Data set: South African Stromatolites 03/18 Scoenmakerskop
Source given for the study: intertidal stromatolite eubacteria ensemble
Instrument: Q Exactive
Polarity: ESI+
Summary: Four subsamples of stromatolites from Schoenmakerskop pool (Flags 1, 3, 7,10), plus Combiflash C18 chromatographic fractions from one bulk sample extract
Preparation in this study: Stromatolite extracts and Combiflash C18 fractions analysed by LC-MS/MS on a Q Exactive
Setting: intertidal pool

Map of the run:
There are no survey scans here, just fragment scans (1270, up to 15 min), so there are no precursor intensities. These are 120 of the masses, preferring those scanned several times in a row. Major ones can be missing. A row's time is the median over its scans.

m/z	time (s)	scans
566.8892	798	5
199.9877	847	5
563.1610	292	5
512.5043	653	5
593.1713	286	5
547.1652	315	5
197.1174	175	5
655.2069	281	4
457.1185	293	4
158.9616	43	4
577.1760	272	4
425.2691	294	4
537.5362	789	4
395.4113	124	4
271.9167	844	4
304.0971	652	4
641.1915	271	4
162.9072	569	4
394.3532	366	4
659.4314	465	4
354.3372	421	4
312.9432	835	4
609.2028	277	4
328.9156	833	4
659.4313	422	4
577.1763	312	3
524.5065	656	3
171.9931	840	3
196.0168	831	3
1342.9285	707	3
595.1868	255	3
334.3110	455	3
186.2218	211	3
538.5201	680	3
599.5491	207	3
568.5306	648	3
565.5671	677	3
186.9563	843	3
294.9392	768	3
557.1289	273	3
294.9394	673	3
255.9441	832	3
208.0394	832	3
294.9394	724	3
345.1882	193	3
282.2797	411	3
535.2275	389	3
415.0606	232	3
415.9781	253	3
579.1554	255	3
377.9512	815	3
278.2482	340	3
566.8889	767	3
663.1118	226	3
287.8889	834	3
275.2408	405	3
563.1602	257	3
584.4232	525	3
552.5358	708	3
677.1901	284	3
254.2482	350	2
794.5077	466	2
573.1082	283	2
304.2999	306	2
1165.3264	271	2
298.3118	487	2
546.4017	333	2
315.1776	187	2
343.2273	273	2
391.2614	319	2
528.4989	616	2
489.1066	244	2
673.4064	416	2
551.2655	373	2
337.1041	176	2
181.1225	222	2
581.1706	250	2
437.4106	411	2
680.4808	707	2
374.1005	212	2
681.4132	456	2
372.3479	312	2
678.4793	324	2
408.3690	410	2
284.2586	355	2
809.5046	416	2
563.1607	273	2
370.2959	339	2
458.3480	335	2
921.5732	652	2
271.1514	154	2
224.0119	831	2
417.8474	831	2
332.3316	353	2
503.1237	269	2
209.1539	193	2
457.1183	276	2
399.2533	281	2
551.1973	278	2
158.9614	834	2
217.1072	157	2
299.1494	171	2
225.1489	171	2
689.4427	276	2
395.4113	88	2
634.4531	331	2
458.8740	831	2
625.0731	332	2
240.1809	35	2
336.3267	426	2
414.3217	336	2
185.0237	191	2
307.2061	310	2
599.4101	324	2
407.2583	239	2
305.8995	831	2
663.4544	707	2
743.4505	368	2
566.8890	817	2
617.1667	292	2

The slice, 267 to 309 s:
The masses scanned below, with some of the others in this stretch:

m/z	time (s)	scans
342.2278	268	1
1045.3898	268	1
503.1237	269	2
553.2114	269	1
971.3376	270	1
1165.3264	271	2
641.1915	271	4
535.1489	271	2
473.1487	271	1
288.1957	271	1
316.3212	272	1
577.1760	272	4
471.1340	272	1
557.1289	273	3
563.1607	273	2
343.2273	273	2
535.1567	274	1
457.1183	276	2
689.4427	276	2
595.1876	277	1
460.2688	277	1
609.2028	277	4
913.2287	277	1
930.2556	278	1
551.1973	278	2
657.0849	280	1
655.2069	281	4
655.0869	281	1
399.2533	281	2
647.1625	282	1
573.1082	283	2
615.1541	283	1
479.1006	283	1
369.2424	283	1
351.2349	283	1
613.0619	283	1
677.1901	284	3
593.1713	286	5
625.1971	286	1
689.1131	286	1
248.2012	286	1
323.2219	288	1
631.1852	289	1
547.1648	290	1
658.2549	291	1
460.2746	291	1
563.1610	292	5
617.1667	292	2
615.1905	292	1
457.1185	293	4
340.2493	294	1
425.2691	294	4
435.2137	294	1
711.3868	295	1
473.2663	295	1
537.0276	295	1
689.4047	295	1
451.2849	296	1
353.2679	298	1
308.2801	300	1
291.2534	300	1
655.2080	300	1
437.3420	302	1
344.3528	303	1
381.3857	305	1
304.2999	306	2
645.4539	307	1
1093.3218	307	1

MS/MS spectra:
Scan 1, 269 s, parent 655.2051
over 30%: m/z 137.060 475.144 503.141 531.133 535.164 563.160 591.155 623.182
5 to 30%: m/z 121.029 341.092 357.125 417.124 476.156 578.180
C39H31N2O8+; most likely C39H30N2O8 as [M+H]+. No structure assigned.
Assigned peaks:
- 121.029 C7H5O2+
- 137.060 C8H9O2+
- 341.092 C21H13N2O3+
- 417.124 C27H17N2O3+
- 475.144 C33H19N2O2+
- 476.156 C38H20+•
- 503.141 C34H19N2O3+
- 531.133 C32H21NO7+•
- 535.164 C35H23N2O4+
- 563.160 C36H23N2O5+ (loss of C3H8O3)
- 578.180 C34H28NO8+ (loss of C5H3N)
- 591.155 C37H23N2O6+
- 623.182 C38H27N2O7+ (loss of CH4O)

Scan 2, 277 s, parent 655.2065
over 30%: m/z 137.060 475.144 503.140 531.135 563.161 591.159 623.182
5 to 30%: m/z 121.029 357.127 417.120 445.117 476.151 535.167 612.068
C39H31N2O8+; most likely C39H30N2O8 as [M+H]+. No structure assigned.
Assigned peaks:
- 121.029 C7H5O2+
- 137.060 C8H9O2+
- 417.120 C24H19NO6+•
- 445.117 C25H19NO7+•
- 475.144 C33H19N2O2+
- 476.151 C30H22NO5+
- 503.140 C34H19N2O3+
- 535.167 C35H23N2O4+
- 563.161 C36H23N2O5+ (loss of C3H8O3)
- 623.182 C38H27N2O7+ (loss of CH4O)

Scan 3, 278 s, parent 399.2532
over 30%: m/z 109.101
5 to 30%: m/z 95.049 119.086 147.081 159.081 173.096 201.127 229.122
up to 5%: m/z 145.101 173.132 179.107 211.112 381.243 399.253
Ion formula C25H35O4+; adduct and structure open. Class: Prenol lipids.
Assigned peaks:
- 95.049 C6H7O+
- 109.101 C8H13+
- 119.086 C9H11+
- 147.081 C10H11O+
- 159.081 C11H11O+
- 173.096 C12H13O+
- 201.127 C14H17O+
- 229.122 C15H17O2+
- 381.243 C25H33O3+ (loss of H2O)
- 399.253 C25H35O4+ (precursor)

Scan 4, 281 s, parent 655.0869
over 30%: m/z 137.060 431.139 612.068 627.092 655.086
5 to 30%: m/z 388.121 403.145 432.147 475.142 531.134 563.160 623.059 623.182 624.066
Losses from the precursor: CO to 627.092. By mass alone: 137.060 C8H9O2+.

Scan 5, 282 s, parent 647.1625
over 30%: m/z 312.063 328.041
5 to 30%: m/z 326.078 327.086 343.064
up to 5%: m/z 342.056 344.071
Ranked ion formulas (unconfirmed): C31H27N4O12+, score 0.12.

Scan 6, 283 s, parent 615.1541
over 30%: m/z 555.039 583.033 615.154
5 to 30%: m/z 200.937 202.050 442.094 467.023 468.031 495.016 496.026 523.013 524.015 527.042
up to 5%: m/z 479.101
Best ion formula, uncertain: C37H24N2NaO6+. This ion alone may not settle the call. Some main peaks are unassigned, so the spectrum may be mixed.

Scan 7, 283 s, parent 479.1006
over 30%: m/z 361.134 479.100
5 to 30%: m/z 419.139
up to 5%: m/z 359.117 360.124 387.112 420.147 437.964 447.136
Best ion formula, uncertain: C29H16N2NaO4+. This ion alone may not settle the call. Some main peaks are unassigned, so the spectrum may be mixed.

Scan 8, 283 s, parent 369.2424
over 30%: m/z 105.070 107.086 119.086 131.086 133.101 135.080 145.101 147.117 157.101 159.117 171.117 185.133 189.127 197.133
Ion formula C24H33O3+; adduct and structure open.
Assigned peaks:
- 105.070 C8H9+
- 107.086 C8H11+
- 119.086 C9H11+
- 131.086 C10H11+
- 133.101 C10H13+
- 135.080 C9H11O+
- 145.101 C11H13+
- 147.117 C11H15+
- 157.101 C12H13+
- 159.117 C12H15+
- 171.117 C13H15+
- 185.133 C14H17+
- 189.127 C13H17O+
- 197.133 C15H17+

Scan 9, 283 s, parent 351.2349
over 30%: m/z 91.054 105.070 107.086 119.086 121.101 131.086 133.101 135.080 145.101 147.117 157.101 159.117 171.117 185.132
By mass alone: 159.117 C12H15+, 147.117 C11H15+, 145.101 C11H13+, 135.080 C9H11O+, 133.101 C10H13+, 131.086 C10H11+, 121.101 C9H13+, 119.086 C9H11+, 107.086 C8H11+, 105.070 C8H9+, 91.054 C7H7+. Commonly read as 91.054 (benzyl or tropylium), though other structures fit.

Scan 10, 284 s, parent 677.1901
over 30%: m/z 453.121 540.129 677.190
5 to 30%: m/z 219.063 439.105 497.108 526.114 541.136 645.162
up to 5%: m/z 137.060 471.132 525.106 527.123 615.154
This mass peaks at the same time as that of scan 1, and the two masses fit one molecule, C39H30N2O8, as [M+H]+ there and [M+Na]+ here. So this ion is probably C39H30N2NaO8+.
Assigned peaks:
- 137.060 C8H9O2+
- 219.063 C10H12NaO4+
- 439.105 C27H16N2NaO3+
- 453.121 C28H18N2NaO3+
- 526.114 C30H19N2NaO6+•
- 540.129 C31H21N2NaO6+•
- 541.136 C31H22N2NaO6+
- 677.190 C39H30N2NaO8+ (precursor)

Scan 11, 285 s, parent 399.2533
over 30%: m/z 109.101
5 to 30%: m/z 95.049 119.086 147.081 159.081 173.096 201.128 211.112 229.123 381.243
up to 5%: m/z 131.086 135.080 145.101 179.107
Ion formula C25H35O4+; adduct and structure open. Class: Prenol lipids.
Assigned peaks:
- 95.049 C6H7O+
- 109.101 C8H13+
- 119.086 C9H11+
- 131.086 C10H11+
- 135.080 C9H11O+
- 147.081 C10H11O+
- 159.081 C11H11O+
- 173.096 C12H13O+
- 179.107 C11H15O2+
- 201.128 C14H17O+
- 211.112 C15H15O+
- 229.123 C15H17O2+
- 381.243 C25H33O3+ (loss of H2O)

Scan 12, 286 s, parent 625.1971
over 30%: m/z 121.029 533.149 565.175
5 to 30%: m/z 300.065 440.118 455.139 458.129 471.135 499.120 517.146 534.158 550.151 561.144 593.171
C38H29N2O7+; most likely C38H28N2O7 as [M+H]+. No structure assigned.
Assigned peaks:
- 121.029 C7H5O2+
- 300.065 C19H10NO3+
- 455.139 C30H19N2O3+
- 471.135 C30H19N2O4+
- 533.149 C35H21N2O4+ (loss of C3H8O3)
- 534.158 C35H22N2O4+•
- 561.144 C36H21N2O5+
- 565.175 C36H25N2O5+ (loss of C2H4O2)
- 593.171 C37H25N2O6+ (loss of CH4O)

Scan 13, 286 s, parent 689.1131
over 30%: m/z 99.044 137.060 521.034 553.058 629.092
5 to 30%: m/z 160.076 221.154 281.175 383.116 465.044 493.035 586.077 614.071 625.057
Losses from the precursor: C2H4O2 to 629.092. By mass alone: 99.044 C5H7O2+.

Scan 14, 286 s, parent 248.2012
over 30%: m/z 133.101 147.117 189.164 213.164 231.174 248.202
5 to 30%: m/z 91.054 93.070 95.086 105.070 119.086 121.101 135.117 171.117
Ion formula C16H26NO+; adduct and structure open.
Assigned peaks:
- 91.054 C7H7+
- 93.070 C7H9+
- 95.086 C7H11+
- 105.070 C8H9+
- 119.086 C9H11+
- 121.101 C9H13+
- 133.101 C10H13+
- 135.117 C10H15+
- 147.117 C11H15+
- 171.117 C13H15+
- 189.164 C14H21+ (loss of C2H5NO)
- 213.164 C16H21+ (loss of H2O + NH3)
- 231.174 C16H23O+ (loss of NH3)
- 248.202 C16H26NO+ (precursor)

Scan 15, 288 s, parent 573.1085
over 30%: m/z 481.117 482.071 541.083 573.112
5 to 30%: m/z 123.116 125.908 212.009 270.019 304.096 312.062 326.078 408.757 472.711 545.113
Losses from the precursor: CO to 545.113, CH4O to 541.083. Ranked ion formulas (unconfirmed): C28H21N4O8S+, score 0.09.

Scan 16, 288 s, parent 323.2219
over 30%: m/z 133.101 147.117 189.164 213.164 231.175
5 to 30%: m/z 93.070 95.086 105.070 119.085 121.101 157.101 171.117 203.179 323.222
Ion formula C19H31O4+; adduct and structure open.
Assigned peaks:
- 93.070 C7H9+
- 95.086 C7H11+
- 105.070 C8H9+
- 119.085 C9H11+
- 121.101 C9H13+
- 133.101 C10H13+
- 147.117 C11H15+
- 157.101 C12H13+
- 171.117 C13H15+
- 189.164 C14H21+
- 203.179 C15H23+
- 213.164 C16H21+
- 231.175 C16H23O+ (loss of C3H8O3)
- 323.222 C19H31O4+ (precursor)

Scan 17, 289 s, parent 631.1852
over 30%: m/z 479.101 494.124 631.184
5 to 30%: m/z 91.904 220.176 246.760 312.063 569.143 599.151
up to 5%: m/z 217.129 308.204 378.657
[M+Na]+ of C38H28N2O6; best candidate, uncertain: COC(c1ccc(O)cc1)C1(OC)C(=O)C(=C2C(=O)C(=Cc3ccc(O)cc3)c3[nH]c4ccccc4c32)c2c1[nH]c1ccccc21. Class: Indoles and derivatives. This ion alone may not settle the call.
Assigned peaks:
- 312.063 C18H11NNaO3+
- 479.101 C29H16N2NaO4+
- 494.124 C30H19N2NaO4+•
- 631.184 C38H28N2NaO6+ (precursor)

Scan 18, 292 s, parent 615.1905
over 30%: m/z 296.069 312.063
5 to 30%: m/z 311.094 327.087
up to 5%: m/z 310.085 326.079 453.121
Unassigned.

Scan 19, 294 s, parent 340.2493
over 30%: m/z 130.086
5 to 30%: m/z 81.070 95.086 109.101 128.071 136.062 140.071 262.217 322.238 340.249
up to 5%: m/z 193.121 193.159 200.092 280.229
C19H34NO4+; most likely C19H33NO4 as [M+H]+. No structure assigned. Class: Carboxylic acids and derivatives.
Assigned peaks:
- 81.070 C6H9+
- 95.086 C7H11+
- 109.101 C8H13+
- 128.071 C6H10NO2+
- 130.086 C6H12NO2+
- 140.071 C7H10NO2+
- 193.159 C13H21O+
- 200.092 C9H14NO4+
- 262.217 C17H28NO+ (loss of C2H6O3)
- 322.238 C19H32NO3+ (loss of H2O)
- 340.249 C19H34NO4+ (precursor)

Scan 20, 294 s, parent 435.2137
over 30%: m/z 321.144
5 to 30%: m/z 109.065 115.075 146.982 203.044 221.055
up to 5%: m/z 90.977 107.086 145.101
C18H37NaO8P+; most likely C18H37O8P as [M+Na]+. No structure assigned. Class: Organic phosphoric acids and derivatives.
Assigned peaks:
- 109.065 C7H9O+
- 115.075 C6H11O2+
- 146.982 C2H5NaO4P+
- 203.044 C6H13NaO4P+
- 221.055 C6H15NaO5P+
- 321.144 C12H27NaO6P+
Ranked candidates for C18H37O8P [M+Na]+:
- bis(2-butoxyethyl) 2-(4-oxobutoxy)ethyl phosphate, CCCCOCCOP(=O)(OCCOCCCC)OCCOCCCC=O, p=0.11
- CCCCOCCOP(=O)(OCCOCCCC)OCCOC(=O)CCC (in silico), p=0.08
- CCCCOCCOP(=O)(OCCOCCCC)OCCOC(=O)C(C)C (in silico), p=0.03
- something else, p=0.78

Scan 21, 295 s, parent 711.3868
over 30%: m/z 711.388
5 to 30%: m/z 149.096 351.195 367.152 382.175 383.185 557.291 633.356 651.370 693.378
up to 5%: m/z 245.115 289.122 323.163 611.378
Best ion formula, uncertain: C42H56NaO8+. This ion alone may not settle the call.
Assigned peaks:
- 149.096 C10H13O+
- 245.115 C13H18NaO3+
- 289.122 C20H17O2+
- 323.163 C19H24NaO3+
- 351.195 C23H27O3+
- 367.152 C20H24NaO5+
- 382.175 C21H27NaO5+•
- 383.185 C23H27O5+
- 557.291 C35H41O6+
- 633.356 C40H50NaO5+ (loss of C2H6O3)
- 651.370 C42H51O6+
- 693.378 C42H54NaO7+ (loss of H2O)
- 711.388 C42H56NaO8+ (precursor)

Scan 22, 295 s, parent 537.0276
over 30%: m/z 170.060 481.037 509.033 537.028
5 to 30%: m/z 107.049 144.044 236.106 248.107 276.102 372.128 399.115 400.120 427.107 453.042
Losses from the precursor: CO to 509.033. By mass alone: 107.049 C7H7O+.

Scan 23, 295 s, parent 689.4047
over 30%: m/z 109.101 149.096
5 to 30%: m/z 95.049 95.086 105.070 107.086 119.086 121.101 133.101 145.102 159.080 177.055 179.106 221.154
C42H57O8+; most likely C42H56O8 as [M+H]+. No structure assigned. Class: Prenol lipids.
Assigned peaks:
- 95.049 C6H7O+
- 95.086 C7H11+
- 105.070 C8H9+
- 107.086 C8H11+
- 109.101 C8H13+
- 119.086 C9H11+
- 121.101 C9H13+
- 133.101 C10H13+
- 145.102 C11H13+
- 149.096 C10H13O+
- 159.080 C11H11O+
- 177.055 C10H9O3+
- 179.106 C11H15O2+
- 221.154 C14H21O2+

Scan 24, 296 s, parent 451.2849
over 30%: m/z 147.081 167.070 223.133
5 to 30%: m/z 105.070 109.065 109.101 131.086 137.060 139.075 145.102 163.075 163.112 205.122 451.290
Best ion formula, uncertain: C29H39O4+.
Assigned peaks:
- 105.070 C8H9+
- 109.065 C7H9O+
- 109.101 C8H13+
- 131.086 C10H11+
- 137.060 C8H9O2+
- 139.075 C8H11O2+
- 145.102 C11H13+
- 147.081 C10H11O+
- 163.075 C10H11O2+
- 163.112 C11H15O+
- 167.070 C9H11O3+
- 205.122 C13H17O2+
- 223.133 C13H19O3+
- 451.290 C29H39O4+ (precursor)

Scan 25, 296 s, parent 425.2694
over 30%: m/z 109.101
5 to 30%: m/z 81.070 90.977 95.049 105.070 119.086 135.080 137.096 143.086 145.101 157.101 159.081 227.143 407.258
Ion formula C27H37O4+; adduct and structure open. Class: Prenol lipids.
Assigned peaks:
- 81.070 C6H9+
- 95.049 C6H7O+
- 105.070 C8H9+
- 109.101 C8H13+
- 119.086 C9H11+
- 135.080 C9H11O+
- 137.096 C9H13O+
- 143.086 C11H11+
- 145.101 C11H13+
- 157.101 C12H13+
- 159.081 C11H11O+
- 227.143 C16H19O+
- 407.258 C27H35O3+ (loss of H2O)

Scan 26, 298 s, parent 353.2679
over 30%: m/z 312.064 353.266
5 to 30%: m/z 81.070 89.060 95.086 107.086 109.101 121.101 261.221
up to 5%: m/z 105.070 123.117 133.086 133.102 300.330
By mass alone: 133.102 C10H13+, 133.086 C6H13O3+, 123.117 C9H15+, 121.101 C9H13+, 109.101 C8H13+, 107.086 C8H11+, 105.070 C8H9+, 95.086 C7H11+, 89.060 C4H9O2+, 81.070 C6H9+.

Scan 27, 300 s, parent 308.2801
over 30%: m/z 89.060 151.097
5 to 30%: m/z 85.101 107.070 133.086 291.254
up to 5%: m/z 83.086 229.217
[M+NH4]+ of C16H34O4; a weak lead is 2-[2-(2-decoxyethoxy)ethoxy]ethanol, CCCCCCCCCCOCCOCCOCCO or something close to it. Class: Organooxygen compounds.
Assigned peaks:
- 85.101 C6H13+
- 107.070 C4H11O3+
- 151.097 C6H15O4+
- 291.254 C16H35O4+ (loss of NH3)

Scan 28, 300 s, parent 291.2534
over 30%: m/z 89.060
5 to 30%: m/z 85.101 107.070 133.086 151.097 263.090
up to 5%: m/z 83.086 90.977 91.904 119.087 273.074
Elutes with scan 27, and the two masses fit one molecule, C16H34O4, as [M+NH4]+ there and [M+H]+ here. The ion is then C16H35O4+.
Assigned peaks:
- 85.101 C6H13+
- 107.070 C4H11O3+
- 151.097 C6H15O4+

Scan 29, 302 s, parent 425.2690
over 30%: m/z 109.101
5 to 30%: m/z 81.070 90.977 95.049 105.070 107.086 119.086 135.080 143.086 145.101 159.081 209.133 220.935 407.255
Ion formula C27H37O4+; adduct and structure open. Class: Prenol lipids.
Assigned peaks:
- 81.070 C6H9+
- 95.049 C6H7O+
- 105.070 C8H9+
- 107.086 C8H11+
- 109.101 C8H13+
- 119.086 C9H11+
- 135.080 C9H11O+
- 143.086 C11H11+
- 145.101 C11H13+
- 159.081 C11H11O+
- 209.133 C16H17+

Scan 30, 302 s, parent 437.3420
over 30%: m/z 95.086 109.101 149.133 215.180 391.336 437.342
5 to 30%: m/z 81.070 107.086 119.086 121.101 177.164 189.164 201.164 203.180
Ion formula C30H45O2+; adduct and structure open. Class: Prenol lipids.
Assigned peaks:
- 81.070 C6H9+
- 95.086 C7H11+
- 107.086 C8H11+
- 109.101 C8H13+
- 119.086 C9H11+
- 121.101 C9H13+
- 149.133 C11H17+
- 177.164 C13H21+
- 189.164 C14H21+
- 201.164 C15H21+
- 203.180 C15H23+
- 215.180 C16H23+
- 391.336 C29H43+ (loss of CH2O2)
- 437.342 C30H45O2+ (precursor)

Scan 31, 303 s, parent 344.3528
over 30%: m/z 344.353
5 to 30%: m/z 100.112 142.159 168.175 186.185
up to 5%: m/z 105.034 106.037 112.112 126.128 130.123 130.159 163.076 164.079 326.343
C21H46NO2+; most likely C21H45NO2 as [M+H]+. No structure assigned.
Assigned peaks:
- 100.112 C6H14N+
- 112.112 C7H14N+
- 130.123 C7H16NO+
- 142.159 C9H20N+
- 168.175 C11H22N+
- 186.185 C11H24NO+
- 344.353 C21H46NO2+ (precursor)
Ranked candidates for C21H45NO2 [M+H]+:
- CCCCCCCCCCOCC(O)CN(CCCC)CCCC (in silico), p=0.11
- something else, p=0.89

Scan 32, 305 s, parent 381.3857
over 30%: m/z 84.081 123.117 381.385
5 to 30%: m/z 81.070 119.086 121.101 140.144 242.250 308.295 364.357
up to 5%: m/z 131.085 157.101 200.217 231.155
Best ion formula, uncertain: C24H49N2O+.
Assigned peaks:
- 81.070 C6H9+
- 84.081 C5H10N+
- 119.086 C9H11+
- 121.101 C9H13+
- 123.117 C9H15+
- 131.085 C10H11+
- 140.144 C9H18N+
- 308.295 C20H38NO+ (loss of C4H11N)
- 364.357 C24H46NO+ (loss of NH3)
- 381.385 C24H49N2O+ (precursor)

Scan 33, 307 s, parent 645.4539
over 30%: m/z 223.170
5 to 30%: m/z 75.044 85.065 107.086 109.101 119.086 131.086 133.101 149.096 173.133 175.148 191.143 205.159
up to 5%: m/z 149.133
By mass alone: 173.133 C13H17+, 149.096 C10H13O+, 133.101 C10H13+, 131.086 C10H11+, 119.086 C9H11+, 109.101 C8H13+, 107.086 C8H11+, 85.065 C5H9O+, 75.044 C3H7O2+. Ranked ion formulas (unconfirmed): C42H61O5+, score 0.14.

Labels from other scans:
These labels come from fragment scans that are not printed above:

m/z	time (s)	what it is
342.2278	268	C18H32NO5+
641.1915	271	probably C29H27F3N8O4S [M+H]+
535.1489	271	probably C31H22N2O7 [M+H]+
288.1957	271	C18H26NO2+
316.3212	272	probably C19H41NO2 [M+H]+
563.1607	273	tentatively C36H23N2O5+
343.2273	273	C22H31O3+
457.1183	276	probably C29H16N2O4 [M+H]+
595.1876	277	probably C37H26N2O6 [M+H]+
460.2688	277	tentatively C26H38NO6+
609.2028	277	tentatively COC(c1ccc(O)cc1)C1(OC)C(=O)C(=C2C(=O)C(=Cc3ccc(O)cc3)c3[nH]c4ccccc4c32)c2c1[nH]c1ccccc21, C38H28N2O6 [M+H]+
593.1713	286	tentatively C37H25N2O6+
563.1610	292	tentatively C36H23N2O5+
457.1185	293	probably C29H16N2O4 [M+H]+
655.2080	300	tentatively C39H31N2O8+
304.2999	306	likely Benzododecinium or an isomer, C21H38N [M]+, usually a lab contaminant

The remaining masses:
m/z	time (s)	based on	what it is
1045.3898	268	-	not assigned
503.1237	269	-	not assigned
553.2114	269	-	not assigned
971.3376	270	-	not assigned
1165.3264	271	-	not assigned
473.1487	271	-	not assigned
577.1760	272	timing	probably [M+H-H2O]+ of the molecule that gives 595.1876 (C37H26N2O6)
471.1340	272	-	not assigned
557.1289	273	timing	probably [M+Na]+ of the molecule that gives 535.1489 (C31H22N2O7)
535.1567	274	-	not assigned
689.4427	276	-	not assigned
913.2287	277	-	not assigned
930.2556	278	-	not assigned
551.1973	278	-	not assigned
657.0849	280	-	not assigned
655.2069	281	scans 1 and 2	probably C39H30N2O8 [M+H]+
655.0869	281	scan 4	not assigned
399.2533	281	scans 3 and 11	C25H35O4+
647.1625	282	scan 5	not assigned
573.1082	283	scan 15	not assigned
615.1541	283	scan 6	tentatively C37H24N2NaO6+ (the spectrum may be mixed)
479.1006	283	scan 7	tentatively C29H16N2NaO4+ (the spectrum may be mixed)
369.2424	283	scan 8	C24H33O3+
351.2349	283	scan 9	not assigned
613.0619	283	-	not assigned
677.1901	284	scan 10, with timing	probably [M+Na]+ of the molecule that gives 655.2069 (C39H30N2O8)
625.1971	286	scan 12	probably C38H28N2O7 [M+H]+
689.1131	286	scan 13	not assigned
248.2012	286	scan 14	C16H26NO+
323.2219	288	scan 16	C19H31O4+
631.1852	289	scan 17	tentatively COC(c1ccc(O)cc1)C1(OC)C(=O)C(=C2C(=O)C(=Cc3ccc(O)cc3)c3[nH]c4ccccc4c32)c2c1[nH]c1ccccc21, C38H28N2O6 [M+Na]+
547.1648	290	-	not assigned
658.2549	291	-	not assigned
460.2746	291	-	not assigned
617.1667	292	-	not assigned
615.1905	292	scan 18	not assigned
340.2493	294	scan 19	probably C19H33NO4 [M+H]+
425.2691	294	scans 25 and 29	C27H37O4+
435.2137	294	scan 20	probably C18H37O8P [M+Na]+
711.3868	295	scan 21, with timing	probably [M+Na]+ of the molecule that gives 689.4047 (C42H56O8)
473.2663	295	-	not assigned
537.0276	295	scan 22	not assigned
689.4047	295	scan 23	probably C42H56O8 [M+H]+
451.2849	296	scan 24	tentatively C29H39O4+
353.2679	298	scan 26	not assigned
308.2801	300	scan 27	tentatively 2-[2-(2-decoxyethoxy)ethoxy]ethanol or an isomer, C16H34O4 [M+NH4]+, usually a lab contaminant
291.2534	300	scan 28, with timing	probably [M+H]+ of the molecule that gives 308.2801 (tentatively 2-[2-(2-decoxyethoxy)ethoxy]ethanol or an isomer), usually a lab contaminant
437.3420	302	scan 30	C30H45O2+
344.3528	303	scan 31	probably C21H45NO2 [M+H]+
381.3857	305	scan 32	tentatively C24H49N2O+
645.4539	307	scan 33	not assigned
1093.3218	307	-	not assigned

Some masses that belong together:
- At 271 s, 2 masses probably come from one molecule, C31H22N2O7: 535.1489 [M+H]+ and 557.1289 [M+Na]+.
- At 277 s, 2 masses probably come from one molecule, C37H26N2O6: 595.1876 [M+H]+ and 577.1760 [M+H-H2O]+.
- At 281 s, 2 masses probably come from one molecule, C39H30N2O8: 655.2069 [M+H]+ and 677.1901 [M+Na]+.
- At 295 s, 2 masses probably come from one molecule, C42H56O8: 689.4047 [M+H]+ and 711.3868 [M+Na]+.
- At 300 s, 2 masses probably come from one molecule, tentatively 2-[2-(2-decoxyethoxy)ethoxy]ethanol or an isomer (C16H34O4), usually a lab contaminant: 308.2801 [M+NH4]+ and 291.2534 [M+H]+.